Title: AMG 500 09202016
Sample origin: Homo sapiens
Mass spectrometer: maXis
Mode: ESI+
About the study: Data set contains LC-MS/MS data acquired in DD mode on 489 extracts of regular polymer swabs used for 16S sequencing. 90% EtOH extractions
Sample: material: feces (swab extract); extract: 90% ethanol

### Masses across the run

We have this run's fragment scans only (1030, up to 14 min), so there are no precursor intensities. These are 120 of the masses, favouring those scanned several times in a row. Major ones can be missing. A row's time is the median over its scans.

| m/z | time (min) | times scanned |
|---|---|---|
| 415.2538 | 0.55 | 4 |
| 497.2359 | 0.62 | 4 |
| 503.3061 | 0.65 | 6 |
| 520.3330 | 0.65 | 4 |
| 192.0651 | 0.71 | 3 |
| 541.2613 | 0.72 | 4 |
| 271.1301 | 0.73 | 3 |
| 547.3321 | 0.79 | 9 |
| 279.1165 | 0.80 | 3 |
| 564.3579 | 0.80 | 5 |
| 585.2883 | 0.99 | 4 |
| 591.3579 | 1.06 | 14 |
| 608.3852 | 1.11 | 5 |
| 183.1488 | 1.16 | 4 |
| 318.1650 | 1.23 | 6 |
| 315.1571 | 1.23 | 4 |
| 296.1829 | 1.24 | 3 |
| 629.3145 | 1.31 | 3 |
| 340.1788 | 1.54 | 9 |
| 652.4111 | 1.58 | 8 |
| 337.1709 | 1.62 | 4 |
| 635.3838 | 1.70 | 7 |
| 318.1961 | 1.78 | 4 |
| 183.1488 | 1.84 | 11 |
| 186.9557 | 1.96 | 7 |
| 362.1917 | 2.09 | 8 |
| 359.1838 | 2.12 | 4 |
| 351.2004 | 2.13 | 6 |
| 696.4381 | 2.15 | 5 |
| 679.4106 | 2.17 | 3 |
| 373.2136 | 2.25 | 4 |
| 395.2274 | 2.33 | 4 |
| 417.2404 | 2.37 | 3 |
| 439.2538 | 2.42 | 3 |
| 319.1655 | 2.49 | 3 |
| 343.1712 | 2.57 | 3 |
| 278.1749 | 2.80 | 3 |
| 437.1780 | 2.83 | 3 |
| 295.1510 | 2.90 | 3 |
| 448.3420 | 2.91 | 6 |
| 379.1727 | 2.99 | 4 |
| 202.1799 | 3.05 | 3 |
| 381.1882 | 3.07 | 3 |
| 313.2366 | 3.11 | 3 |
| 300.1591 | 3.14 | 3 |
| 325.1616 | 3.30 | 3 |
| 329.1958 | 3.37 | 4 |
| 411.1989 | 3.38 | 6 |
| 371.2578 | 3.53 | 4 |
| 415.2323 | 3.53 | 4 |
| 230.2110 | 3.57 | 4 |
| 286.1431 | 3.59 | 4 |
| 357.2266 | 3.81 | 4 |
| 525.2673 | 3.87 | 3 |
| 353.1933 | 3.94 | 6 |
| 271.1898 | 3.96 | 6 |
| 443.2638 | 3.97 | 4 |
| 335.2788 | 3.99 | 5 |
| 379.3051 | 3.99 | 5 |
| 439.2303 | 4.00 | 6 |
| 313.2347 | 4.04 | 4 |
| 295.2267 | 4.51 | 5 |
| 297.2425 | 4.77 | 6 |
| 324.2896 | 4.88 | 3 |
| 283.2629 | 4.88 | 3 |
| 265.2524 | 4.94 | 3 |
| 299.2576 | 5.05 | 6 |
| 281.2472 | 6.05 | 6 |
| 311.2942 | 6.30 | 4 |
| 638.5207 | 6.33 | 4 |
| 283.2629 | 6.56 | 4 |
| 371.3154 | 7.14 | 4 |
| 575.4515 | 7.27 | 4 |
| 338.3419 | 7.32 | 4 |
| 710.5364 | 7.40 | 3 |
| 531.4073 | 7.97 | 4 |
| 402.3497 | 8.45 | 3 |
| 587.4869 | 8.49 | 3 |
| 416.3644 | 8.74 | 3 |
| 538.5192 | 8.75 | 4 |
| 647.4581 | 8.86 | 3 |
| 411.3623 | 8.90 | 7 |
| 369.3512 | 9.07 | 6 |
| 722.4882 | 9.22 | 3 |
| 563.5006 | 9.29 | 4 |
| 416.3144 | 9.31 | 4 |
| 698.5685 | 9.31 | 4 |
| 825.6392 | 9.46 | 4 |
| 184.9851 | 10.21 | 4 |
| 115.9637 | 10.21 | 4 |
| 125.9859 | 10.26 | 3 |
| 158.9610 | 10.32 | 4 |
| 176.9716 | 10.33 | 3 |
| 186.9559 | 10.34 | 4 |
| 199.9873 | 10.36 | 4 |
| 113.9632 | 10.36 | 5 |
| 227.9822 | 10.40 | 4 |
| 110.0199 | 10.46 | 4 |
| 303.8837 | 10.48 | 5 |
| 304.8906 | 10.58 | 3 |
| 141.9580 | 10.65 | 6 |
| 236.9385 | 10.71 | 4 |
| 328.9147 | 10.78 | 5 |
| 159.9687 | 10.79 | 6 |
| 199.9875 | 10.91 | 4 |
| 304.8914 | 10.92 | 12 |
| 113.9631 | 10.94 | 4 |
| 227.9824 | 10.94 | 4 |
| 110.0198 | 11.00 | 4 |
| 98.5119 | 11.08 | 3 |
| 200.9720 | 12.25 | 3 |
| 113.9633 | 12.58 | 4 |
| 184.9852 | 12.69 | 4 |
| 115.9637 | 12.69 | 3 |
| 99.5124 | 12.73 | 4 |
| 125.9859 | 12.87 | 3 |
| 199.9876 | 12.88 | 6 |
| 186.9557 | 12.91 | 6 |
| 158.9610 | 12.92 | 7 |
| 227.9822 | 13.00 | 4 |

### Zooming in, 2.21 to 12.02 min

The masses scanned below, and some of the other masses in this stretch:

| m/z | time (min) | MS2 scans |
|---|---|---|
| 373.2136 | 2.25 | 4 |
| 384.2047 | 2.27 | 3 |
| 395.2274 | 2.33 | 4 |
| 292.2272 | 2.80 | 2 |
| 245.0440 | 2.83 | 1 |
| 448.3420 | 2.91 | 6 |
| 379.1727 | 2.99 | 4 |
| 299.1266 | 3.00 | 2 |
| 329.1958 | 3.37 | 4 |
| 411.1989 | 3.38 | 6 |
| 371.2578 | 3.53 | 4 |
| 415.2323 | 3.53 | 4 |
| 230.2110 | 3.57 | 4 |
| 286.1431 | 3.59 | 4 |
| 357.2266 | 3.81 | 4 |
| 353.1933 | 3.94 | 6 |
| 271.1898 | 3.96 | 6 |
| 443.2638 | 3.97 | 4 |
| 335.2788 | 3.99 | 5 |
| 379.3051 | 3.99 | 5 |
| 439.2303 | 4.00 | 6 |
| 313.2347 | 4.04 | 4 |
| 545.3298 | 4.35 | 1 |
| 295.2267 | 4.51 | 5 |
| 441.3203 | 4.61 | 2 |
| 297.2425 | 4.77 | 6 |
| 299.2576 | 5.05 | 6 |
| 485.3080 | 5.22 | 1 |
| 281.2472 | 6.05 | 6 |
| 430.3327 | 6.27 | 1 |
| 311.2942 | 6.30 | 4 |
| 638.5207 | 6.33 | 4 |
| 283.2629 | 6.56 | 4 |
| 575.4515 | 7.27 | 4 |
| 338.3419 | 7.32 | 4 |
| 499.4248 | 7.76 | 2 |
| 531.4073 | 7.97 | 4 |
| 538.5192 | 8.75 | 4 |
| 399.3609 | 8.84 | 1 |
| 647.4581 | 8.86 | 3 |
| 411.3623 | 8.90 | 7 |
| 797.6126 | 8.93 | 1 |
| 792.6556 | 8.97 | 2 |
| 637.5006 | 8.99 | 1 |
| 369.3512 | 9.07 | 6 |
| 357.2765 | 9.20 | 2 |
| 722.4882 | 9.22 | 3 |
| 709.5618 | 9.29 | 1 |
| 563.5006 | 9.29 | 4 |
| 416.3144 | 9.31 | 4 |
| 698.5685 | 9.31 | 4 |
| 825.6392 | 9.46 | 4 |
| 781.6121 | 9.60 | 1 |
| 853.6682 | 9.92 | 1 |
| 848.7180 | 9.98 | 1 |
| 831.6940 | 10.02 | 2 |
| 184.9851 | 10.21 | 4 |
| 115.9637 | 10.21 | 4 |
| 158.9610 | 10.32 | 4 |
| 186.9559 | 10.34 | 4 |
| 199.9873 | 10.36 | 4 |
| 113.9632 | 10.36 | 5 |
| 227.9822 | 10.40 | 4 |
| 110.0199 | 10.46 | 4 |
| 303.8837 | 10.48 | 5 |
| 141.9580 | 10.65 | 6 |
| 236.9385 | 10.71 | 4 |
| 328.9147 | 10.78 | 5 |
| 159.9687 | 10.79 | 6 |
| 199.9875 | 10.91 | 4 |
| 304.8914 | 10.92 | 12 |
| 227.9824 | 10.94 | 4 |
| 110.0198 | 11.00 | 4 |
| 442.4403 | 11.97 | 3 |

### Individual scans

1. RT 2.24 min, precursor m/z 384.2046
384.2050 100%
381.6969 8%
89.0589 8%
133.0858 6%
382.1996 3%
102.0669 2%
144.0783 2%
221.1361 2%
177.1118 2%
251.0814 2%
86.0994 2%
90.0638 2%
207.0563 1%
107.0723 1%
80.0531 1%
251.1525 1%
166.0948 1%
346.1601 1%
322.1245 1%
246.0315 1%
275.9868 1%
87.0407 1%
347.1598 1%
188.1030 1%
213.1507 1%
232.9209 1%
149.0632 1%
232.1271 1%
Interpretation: Small ions: 133.0858 C6H13O3+, 89.0589 C4H9O2+. Possible markers: 133.0858 (polyethylene glycol unit), 89.0589 (polyethylene glycol unit).

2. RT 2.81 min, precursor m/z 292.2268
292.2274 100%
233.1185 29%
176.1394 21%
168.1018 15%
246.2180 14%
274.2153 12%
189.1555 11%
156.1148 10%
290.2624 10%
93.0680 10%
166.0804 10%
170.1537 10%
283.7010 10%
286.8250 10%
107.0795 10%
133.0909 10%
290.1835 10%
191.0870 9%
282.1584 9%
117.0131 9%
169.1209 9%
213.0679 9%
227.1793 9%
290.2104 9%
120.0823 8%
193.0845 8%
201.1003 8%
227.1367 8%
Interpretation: Precursor loses H2O to 274.2153. Ion formula C18H30NO2+; adduct and structure open.

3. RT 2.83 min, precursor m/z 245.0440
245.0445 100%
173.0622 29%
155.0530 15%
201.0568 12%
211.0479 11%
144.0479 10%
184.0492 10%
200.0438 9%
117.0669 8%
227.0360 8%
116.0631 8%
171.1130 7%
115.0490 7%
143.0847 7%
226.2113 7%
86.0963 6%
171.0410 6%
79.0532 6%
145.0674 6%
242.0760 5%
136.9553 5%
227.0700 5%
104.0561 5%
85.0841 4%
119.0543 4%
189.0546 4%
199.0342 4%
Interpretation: Not annotated.

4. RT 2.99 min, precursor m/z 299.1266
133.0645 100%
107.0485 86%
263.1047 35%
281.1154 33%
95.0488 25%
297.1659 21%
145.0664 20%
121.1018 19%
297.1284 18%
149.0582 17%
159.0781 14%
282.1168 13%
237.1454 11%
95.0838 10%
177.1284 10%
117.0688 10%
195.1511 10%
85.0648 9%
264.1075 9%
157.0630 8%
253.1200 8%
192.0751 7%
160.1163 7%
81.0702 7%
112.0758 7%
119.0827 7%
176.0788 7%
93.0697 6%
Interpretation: Precursor loses H2O to 281.1154, 2 H2O to 263.1047. [M+H]+ of C18H18O4; best candidate, uncertain: Enterolactone, O=C1OCC(Cc2cccc(O)c2)C1Cc1cccc(O)c1. Class: Furanoid lignans.
Candidates for C18H18O4 [M+H]+, with the chance of each:
Enterolactone, O=C1OCC(Cc2cccc(O)c2)C1Cc1cccc(O)c1: 0.56
3,4-bis[(4-hydroxyphenyl)methyl]oxolan-2-one, O=C1OCC(Cc2ccc(O)cc2)C1Cc1ccc(O)cc1: 0.07
not listed: 0.37

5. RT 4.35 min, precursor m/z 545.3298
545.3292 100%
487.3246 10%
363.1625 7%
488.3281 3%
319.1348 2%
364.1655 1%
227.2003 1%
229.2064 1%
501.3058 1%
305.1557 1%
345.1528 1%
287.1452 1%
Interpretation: [M+Na]+ of C26H50O10; a weak lead is CCCCCCCCCCCC(=O)OCCOCCOCCOCCOCCOCCOCC(=O)O or something close to it.

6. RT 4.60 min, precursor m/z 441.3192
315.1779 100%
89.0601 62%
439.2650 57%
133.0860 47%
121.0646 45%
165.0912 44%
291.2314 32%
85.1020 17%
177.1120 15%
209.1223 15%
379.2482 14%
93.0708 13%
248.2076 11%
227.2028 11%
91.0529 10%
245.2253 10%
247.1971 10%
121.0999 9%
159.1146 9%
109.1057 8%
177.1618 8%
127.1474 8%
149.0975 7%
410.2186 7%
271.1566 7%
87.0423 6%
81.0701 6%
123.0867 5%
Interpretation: [M+H]+ of C25H44O6; a weak lead is CCCCCCC(C)(C)c1ccc(OCCOCCOCCOCCOCCO)cc1 or something close to it.
Candidates for C25H44O6 [M+H]+, with the chance of each:
CCCCCCC(C)(C)c1ccc(OCCOCCOCCOCCOCCO)cc1: 0.21
CCCCCCCCCc1ccc(OCCOCCOCCOCCOCCO)cc1: 0.12
not listed: 0.67

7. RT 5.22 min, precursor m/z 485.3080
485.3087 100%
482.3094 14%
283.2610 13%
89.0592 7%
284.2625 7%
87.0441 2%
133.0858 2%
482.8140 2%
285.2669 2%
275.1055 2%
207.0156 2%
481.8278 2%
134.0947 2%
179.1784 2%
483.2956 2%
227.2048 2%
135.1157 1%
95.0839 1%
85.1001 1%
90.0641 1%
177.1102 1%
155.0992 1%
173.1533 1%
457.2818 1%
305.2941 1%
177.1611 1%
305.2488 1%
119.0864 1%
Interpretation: Best ion formula, uncertain: C24H46NaO8+. This scan alone may not settle the call.

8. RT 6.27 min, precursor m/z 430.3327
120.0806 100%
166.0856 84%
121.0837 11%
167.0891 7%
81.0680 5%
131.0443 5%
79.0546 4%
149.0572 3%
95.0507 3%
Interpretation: Best ion formula, uncertain: C27H44NO3+. This scan alone may not settle the call.

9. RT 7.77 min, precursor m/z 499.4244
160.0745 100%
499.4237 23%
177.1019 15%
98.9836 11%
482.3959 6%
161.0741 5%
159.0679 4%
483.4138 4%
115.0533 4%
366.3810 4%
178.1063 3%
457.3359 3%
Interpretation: [M+H]+ of C32H54N2O2; probably N-behenoyl-5-hydroxytryptamide, CCCCCCCCCCCCCCCCCCCCCC(=O)NCCc1c[nH]c2ccc(O)cc12 or a near isomer. Class: Indoles and derivatives.

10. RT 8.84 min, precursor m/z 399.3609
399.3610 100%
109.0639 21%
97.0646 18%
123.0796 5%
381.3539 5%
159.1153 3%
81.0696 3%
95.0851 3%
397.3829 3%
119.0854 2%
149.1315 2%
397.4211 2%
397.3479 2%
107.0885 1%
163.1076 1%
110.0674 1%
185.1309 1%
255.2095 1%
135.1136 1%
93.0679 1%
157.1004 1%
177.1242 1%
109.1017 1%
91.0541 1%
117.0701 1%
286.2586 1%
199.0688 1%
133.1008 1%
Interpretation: Likely formula C28H46O ([M+H]+, ion C28H47O+). Class: Steroids and steroid derivatives.

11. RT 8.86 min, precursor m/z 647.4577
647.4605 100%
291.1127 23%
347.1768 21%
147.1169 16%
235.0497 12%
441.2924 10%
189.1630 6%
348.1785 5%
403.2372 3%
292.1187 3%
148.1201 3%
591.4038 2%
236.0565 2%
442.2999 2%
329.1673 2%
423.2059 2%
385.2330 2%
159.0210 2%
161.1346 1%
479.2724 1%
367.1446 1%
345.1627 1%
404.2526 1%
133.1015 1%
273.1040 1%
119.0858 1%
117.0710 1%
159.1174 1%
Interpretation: [M+H]+ of C42H63O3P; best candidate, uncertain: Irgafos 168, CC(C)(C)c1ccc(OP(Oc2ccc(C(C)(C)C)cc2C(C)(C)C)Oc2ccc(C(C)(C)C)cc2C(C)(C)C)c(C(C)(C)C)c1. Class: Benzene and substituted derivatives.
Candidates for C42H63O3P [M+H]+, with the chance of each:
Irgafos 168, CC(C)(C)c1ccc(OP(Oc2ccc(C(C)(C)C)cc2C(C)(C)C)Oc2ccc(C(C)(C)C)cc2C(C)(C)C)c(C(C)(C)C)c1: 0.68
tris[2-tert-butyl-4-(2-methylpropyl)phenyl] phosphite, CC(C)Cc1ccc(OP(Oc2ccc(CC(C)C)cc2C(C)(C)C)Oc2ccc(CC(C)C)cc2C(C)(C)C)c(C(C)(C)C)c1: 0.03
not listed: 0.29

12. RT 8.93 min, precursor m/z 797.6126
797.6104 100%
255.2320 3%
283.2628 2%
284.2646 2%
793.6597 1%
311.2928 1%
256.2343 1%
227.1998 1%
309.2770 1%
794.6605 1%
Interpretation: Likely formula C44H86O10 ([M+Na]+, ion C44H86NaO10+). Class: Glycerolipids. Another ion of the same compound would help confirm this.

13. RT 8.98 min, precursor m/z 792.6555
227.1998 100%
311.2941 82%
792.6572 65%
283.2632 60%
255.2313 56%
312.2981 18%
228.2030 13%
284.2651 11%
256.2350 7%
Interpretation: Appears at about the same time as scan 12, and together they fit one molecule, C44H86O10, as [M+Na]+ there and [M+NH4]+ here. [M+NH4]+ of C44H86O10; a weak lead is CCCCCCCCCCCCCCCCCC(=O)OCCOCCOCCOCCOCCOCCOCCOC(=O)CCCCCCCCCCC or something close to it. Class: Glycerolipids.

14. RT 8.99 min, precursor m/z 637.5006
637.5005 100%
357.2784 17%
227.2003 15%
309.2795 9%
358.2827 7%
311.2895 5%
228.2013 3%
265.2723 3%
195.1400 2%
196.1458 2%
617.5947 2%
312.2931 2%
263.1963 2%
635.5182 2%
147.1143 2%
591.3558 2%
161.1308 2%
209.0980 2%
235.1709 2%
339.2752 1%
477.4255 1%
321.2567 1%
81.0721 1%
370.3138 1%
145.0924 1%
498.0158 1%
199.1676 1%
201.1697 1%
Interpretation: No confident match or formula.

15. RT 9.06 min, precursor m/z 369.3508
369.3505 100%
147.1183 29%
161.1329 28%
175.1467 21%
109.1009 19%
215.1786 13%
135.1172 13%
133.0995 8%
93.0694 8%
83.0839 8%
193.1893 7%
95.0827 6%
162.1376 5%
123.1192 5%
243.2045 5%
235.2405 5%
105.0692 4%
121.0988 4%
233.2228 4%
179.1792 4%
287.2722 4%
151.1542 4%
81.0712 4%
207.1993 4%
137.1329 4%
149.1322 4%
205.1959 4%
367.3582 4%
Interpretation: Ion formula C27H45+; adduct and structure open. This scan alone may not settle the call.

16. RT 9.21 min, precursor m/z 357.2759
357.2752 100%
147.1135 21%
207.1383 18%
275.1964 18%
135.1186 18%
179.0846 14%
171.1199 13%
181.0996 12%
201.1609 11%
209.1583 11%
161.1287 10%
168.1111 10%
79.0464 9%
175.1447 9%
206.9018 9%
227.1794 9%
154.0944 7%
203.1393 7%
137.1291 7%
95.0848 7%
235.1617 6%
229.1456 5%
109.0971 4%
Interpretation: Best ion formula, uncertain: C22H38NaO2+.

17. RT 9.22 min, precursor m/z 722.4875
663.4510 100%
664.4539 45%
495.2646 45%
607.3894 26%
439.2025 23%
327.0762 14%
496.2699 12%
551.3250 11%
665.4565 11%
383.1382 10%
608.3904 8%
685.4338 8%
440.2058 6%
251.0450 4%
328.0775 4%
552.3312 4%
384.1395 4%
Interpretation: Best ion formula, uncertain: C44H69NO5P+.

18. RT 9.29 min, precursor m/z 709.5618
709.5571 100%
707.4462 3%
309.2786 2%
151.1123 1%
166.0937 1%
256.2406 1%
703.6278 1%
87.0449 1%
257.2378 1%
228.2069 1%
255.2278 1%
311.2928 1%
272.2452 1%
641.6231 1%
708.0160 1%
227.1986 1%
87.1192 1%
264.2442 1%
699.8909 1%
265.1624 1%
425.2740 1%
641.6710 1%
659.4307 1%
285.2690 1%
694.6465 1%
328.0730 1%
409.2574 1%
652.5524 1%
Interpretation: Best ion formula, uncertain: C42H77O8+. This scan alone may not settle the call.

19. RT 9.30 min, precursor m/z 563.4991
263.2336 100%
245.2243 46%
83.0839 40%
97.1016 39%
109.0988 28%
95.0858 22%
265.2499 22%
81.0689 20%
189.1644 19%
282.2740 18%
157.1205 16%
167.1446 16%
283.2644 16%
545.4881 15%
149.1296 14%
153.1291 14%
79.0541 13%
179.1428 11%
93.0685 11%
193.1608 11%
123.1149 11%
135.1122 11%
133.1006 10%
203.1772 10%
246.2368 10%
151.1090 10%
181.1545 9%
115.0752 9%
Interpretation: Precursor loses H2O to 545.4881. Small ions: 135.1122 C5H15N2O2+, 97.1016 C7H13+, 95.0858 C7H11+, 81.0689 C6H9+, 79.0541 C6H7+.

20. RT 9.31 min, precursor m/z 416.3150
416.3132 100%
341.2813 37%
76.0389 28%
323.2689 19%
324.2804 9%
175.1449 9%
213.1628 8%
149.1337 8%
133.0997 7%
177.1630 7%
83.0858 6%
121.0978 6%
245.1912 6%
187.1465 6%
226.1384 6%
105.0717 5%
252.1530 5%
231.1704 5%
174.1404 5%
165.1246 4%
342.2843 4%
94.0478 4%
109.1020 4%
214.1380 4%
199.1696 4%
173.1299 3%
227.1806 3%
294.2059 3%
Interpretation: Precursor loses C2H5NO2 to 341.2813. Ion formula C26H42NO3+; adduct and structure open.

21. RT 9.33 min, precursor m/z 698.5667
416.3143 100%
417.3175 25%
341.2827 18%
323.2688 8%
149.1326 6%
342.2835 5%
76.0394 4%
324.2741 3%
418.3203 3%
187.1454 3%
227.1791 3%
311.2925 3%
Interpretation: [M+H]+ of C44H75NO5; a weak lead is CCCCCCCCC=CCCCCCCCC(=O)OC1CCC2(C)C(CCC3C2CCC2(C)C(C(C)CCC(=O)NCC(=O)O)CCC32)C1 or something close to it. Class: Steroids and steroid derivatives.

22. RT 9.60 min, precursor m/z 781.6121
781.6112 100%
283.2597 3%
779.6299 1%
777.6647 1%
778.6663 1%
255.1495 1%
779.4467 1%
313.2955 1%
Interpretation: Best ion formula, uncertain: C44H86NaO9+. This scan alone may not settle the call.

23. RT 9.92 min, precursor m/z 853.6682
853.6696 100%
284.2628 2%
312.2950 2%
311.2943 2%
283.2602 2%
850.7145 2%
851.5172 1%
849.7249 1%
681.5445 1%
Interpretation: Best ion formula, uncertain: C48H94NaO10+. Another ion of the same compound would help confirm this.

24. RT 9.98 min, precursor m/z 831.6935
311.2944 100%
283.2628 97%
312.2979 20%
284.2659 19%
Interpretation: Best ion formula, uncertain: C48H95O10+. Another ion of the same compound would help confirm this.

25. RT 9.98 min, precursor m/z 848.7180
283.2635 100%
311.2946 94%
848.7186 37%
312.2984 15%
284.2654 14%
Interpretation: [M+NH4]+ of C48H94O10; a weak lead is CCCCCCCCCCCCCCCCCC(=O)OCCOCCOCCOCCOCCOCCOCCOC(=O)CCCCCCCCCCCCCCC or something close to it. Class: Glycerolipids.
Candidates for C48H94O10 [M+NH4]+, with the chance of each:
CCCCCCCCCCCCCCCCCC(=O)OCCOCCOCCOCCOCCOCCOCCOC(=O)CCCCCCCCCCCCCCC: 0.44
not listed: 0.56

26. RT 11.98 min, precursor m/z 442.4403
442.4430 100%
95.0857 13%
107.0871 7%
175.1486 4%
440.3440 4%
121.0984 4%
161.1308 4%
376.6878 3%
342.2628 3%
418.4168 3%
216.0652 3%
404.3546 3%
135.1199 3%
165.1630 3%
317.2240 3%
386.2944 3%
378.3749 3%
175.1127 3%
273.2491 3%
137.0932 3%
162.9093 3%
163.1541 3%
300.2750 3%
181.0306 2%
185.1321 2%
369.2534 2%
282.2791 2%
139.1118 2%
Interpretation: Small ions: 165.1630 C12H21+, 163.1541 C6H19N4O+, 139.1118 C9H15O+, 95.0857 C7H11+.

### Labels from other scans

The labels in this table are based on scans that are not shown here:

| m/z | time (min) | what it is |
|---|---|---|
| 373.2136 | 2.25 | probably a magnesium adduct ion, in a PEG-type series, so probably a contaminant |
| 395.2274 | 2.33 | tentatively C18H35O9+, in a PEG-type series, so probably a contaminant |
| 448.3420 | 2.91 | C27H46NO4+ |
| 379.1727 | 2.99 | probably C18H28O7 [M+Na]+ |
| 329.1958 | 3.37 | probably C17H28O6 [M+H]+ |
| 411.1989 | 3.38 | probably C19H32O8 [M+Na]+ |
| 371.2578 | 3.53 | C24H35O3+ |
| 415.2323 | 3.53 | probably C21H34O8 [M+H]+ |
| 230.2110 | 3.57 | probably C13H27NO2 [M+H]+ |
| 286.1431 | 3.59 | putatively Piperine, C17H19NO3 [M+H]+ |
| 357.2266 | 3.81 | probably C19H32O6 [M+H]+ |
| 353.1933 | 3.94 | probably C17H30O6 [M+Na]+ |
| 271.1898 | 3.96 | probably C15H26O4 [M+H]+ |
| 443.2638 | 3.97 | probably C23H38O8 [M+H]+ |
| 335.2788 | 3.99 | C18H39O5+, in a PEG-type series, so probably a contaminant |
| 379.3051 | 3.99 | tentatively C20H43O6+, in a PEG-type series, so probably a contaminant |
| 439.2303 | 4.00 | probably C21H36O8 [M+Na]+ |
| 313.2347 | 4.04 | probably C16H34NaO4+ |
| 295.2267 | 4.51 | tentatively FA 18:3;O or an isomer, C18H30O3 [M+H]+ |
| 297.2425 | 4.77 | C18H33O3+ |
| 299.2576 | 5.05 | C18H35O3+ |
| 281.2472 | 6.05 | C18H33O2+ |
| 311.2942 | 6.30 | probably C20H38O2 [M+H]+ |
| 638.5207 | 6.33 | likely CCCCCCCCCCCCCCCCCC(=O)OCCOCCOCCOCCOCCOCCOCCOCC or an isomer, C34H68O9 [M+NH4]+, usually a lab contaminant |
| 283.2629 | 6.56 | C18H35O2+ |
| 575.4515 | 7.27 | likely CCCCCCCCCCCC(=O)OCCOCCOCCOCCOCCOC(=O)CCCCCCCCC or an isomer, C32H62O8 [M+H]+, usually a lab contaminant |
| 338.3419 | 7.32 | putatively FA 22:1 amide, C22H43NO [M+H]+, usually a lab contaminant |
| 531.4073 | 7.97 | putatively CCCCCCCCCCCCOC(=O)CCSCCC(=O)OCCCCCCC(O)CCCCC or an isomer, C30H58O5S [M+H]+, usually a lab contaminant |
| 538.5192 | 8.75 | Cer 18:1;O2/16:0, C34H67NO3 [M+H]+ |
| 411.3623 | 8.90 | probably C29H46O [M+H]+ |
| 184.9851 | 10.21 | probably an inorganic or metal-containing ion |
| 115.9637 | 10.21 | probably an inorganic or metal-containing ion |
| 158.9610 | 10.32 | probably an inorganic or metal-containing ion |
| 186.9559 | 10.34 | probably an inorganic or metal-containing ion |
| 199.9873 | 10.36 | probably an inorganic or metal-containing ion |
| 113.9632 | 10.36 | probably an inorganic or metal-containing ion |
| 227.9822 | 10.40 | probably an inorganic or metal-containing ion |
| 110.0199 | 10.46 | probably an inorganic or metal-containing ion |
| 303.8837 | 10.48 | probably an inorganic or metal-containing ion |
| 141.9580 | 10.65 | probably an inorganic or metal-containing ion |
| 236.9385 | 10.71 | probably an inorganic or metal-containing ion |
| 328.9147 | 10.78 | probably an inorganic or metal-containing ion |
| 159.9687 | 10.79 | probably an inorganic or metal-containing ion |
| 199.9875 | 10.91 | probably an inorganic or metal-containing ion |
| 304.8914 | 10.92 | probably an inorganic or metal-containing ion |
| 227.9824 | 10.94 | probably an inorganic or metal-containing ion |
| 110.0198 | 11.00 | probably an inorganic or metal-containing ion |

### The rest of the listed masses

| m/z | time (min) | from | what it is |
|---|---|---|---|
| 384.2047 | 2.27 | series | probably a PEG-type polymer or detergent, in a series with steps of C2H4O |
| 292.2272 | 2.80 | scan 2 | probably C18H30NO2+ |
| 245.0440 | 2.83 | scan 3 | unassigned |
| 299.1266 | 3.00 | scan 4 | tentatively Enterolactone, C18H18O4 [M+H]+ |
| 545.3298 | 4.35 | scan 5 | tentatively CCCCCCCCCCCC(=O)OCCOCCOCCOCCOCCOCCOCC(=O)O or an isomer, C26H50O10 [M+Na]+, usually a lab contaminant |
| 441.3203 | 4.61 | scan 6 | tentatively CCCCCCC(C)(C)c1ccc(OCCOCCOCCOCCOCCO)cc1 or an isomer, C25H44O6 [M+H]+, usually a lab contaminant |
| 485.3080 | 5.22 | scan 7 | tentatively C24H46NaO8+ |
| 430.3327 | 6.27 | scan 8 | tentatively C27H44NO3+ |
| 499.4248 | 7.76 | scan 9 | likely N-behenoyl-5-hydroxytryptamide or an isomer, C32H54N2O2 [M+H]+ |
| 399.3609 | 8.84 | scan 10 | probably C28H46O [M+H]+ |
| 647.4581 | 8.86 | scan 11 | tentatively Irgafos 168, C42H63O3P [M+H]+, usually a lab contaminant |
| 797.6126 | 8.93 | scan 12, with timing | probably [M+Na]+ of the molecule that gives 792.6556 (C44H86O10), usually a lab contaminant |
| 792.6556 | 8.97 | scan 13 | tentatively CCCCCCCCCCCCCCCCCC(=O)OCCOCCOCCOCCOCCOCCOCCOC(=O)CCCCCCCCCCC or an isomer, C44H86O10 [M+NH4]+, usually a lab contaminant |
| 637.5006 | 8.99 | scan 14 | unassigned |
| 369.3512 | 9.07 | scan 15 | probably C27H45+ |
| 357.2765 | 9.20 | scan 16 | tentatively C22H38NaO2+ |
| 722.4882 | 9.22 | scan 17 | tentatively C44H69NO5P+ |
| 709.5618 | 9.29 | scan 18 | tentatively C42H77O8+ |
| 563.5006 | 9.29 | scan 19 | unassigned |
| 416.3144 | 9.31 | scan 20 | probably C26H42NO3+ |
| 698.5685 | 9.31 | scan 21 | tentatively CCCCCCCCC=CCCCCCCCC(=O)OC1CCC2(C)C(CCC3C2CCC2(C)C(C(C)CCC(=O)NCC(=O)O)CCC32)C1 or an isomer, C44H75NO5 [M+H]+ |
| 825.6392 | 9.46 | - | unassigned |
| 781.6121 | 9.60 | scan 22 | tentatively C44H86NaO9+ |
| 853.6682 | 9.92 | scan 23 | tentatively C48H94NaO10+ |
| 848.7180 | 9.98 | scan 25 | tentatively CCCCCCCCCCCCCCCCCC(=O)OCCOCCOCCOCCOCCOCCOCCOC(=O)CCCCCCCCCCCCCCC or an isomer, C48H94O10 [M+NH4]+, usually a lab contaminant |
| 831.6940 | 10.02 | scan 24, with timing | probably [M+H]+ of the molecule that gives 848.7180 (C48H94O10), usually a lab contaminant |
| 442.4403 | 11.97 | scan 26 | unassigned |

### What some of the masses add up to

- At 8.97 min, 2 masses probably come from one molecule, tentatively CCCCCCCCCCCCCCCCCC(=O)OCCOCCOCCOCCOCCOCCOCCOC(=O)CCCCCCCCCCC or an isomer (C44H86O10), usually a lab contaminant: 792.6556 [M+NH4]+ and 797.6126 [M+Na]+.
- At 9.98 min, 2 masses probably come from one molecule, tentatively CCCCCCCCCCCCCCCCCC(=O)OCCOCCOCCOCCOCCOCCOCCOC(=O)CCCCCCCCCCCCCCC or an isomer (C48H94O10), usually a lab contaminant: 848.7180 [M+NH4]+ and 831.6940 [M+H]+.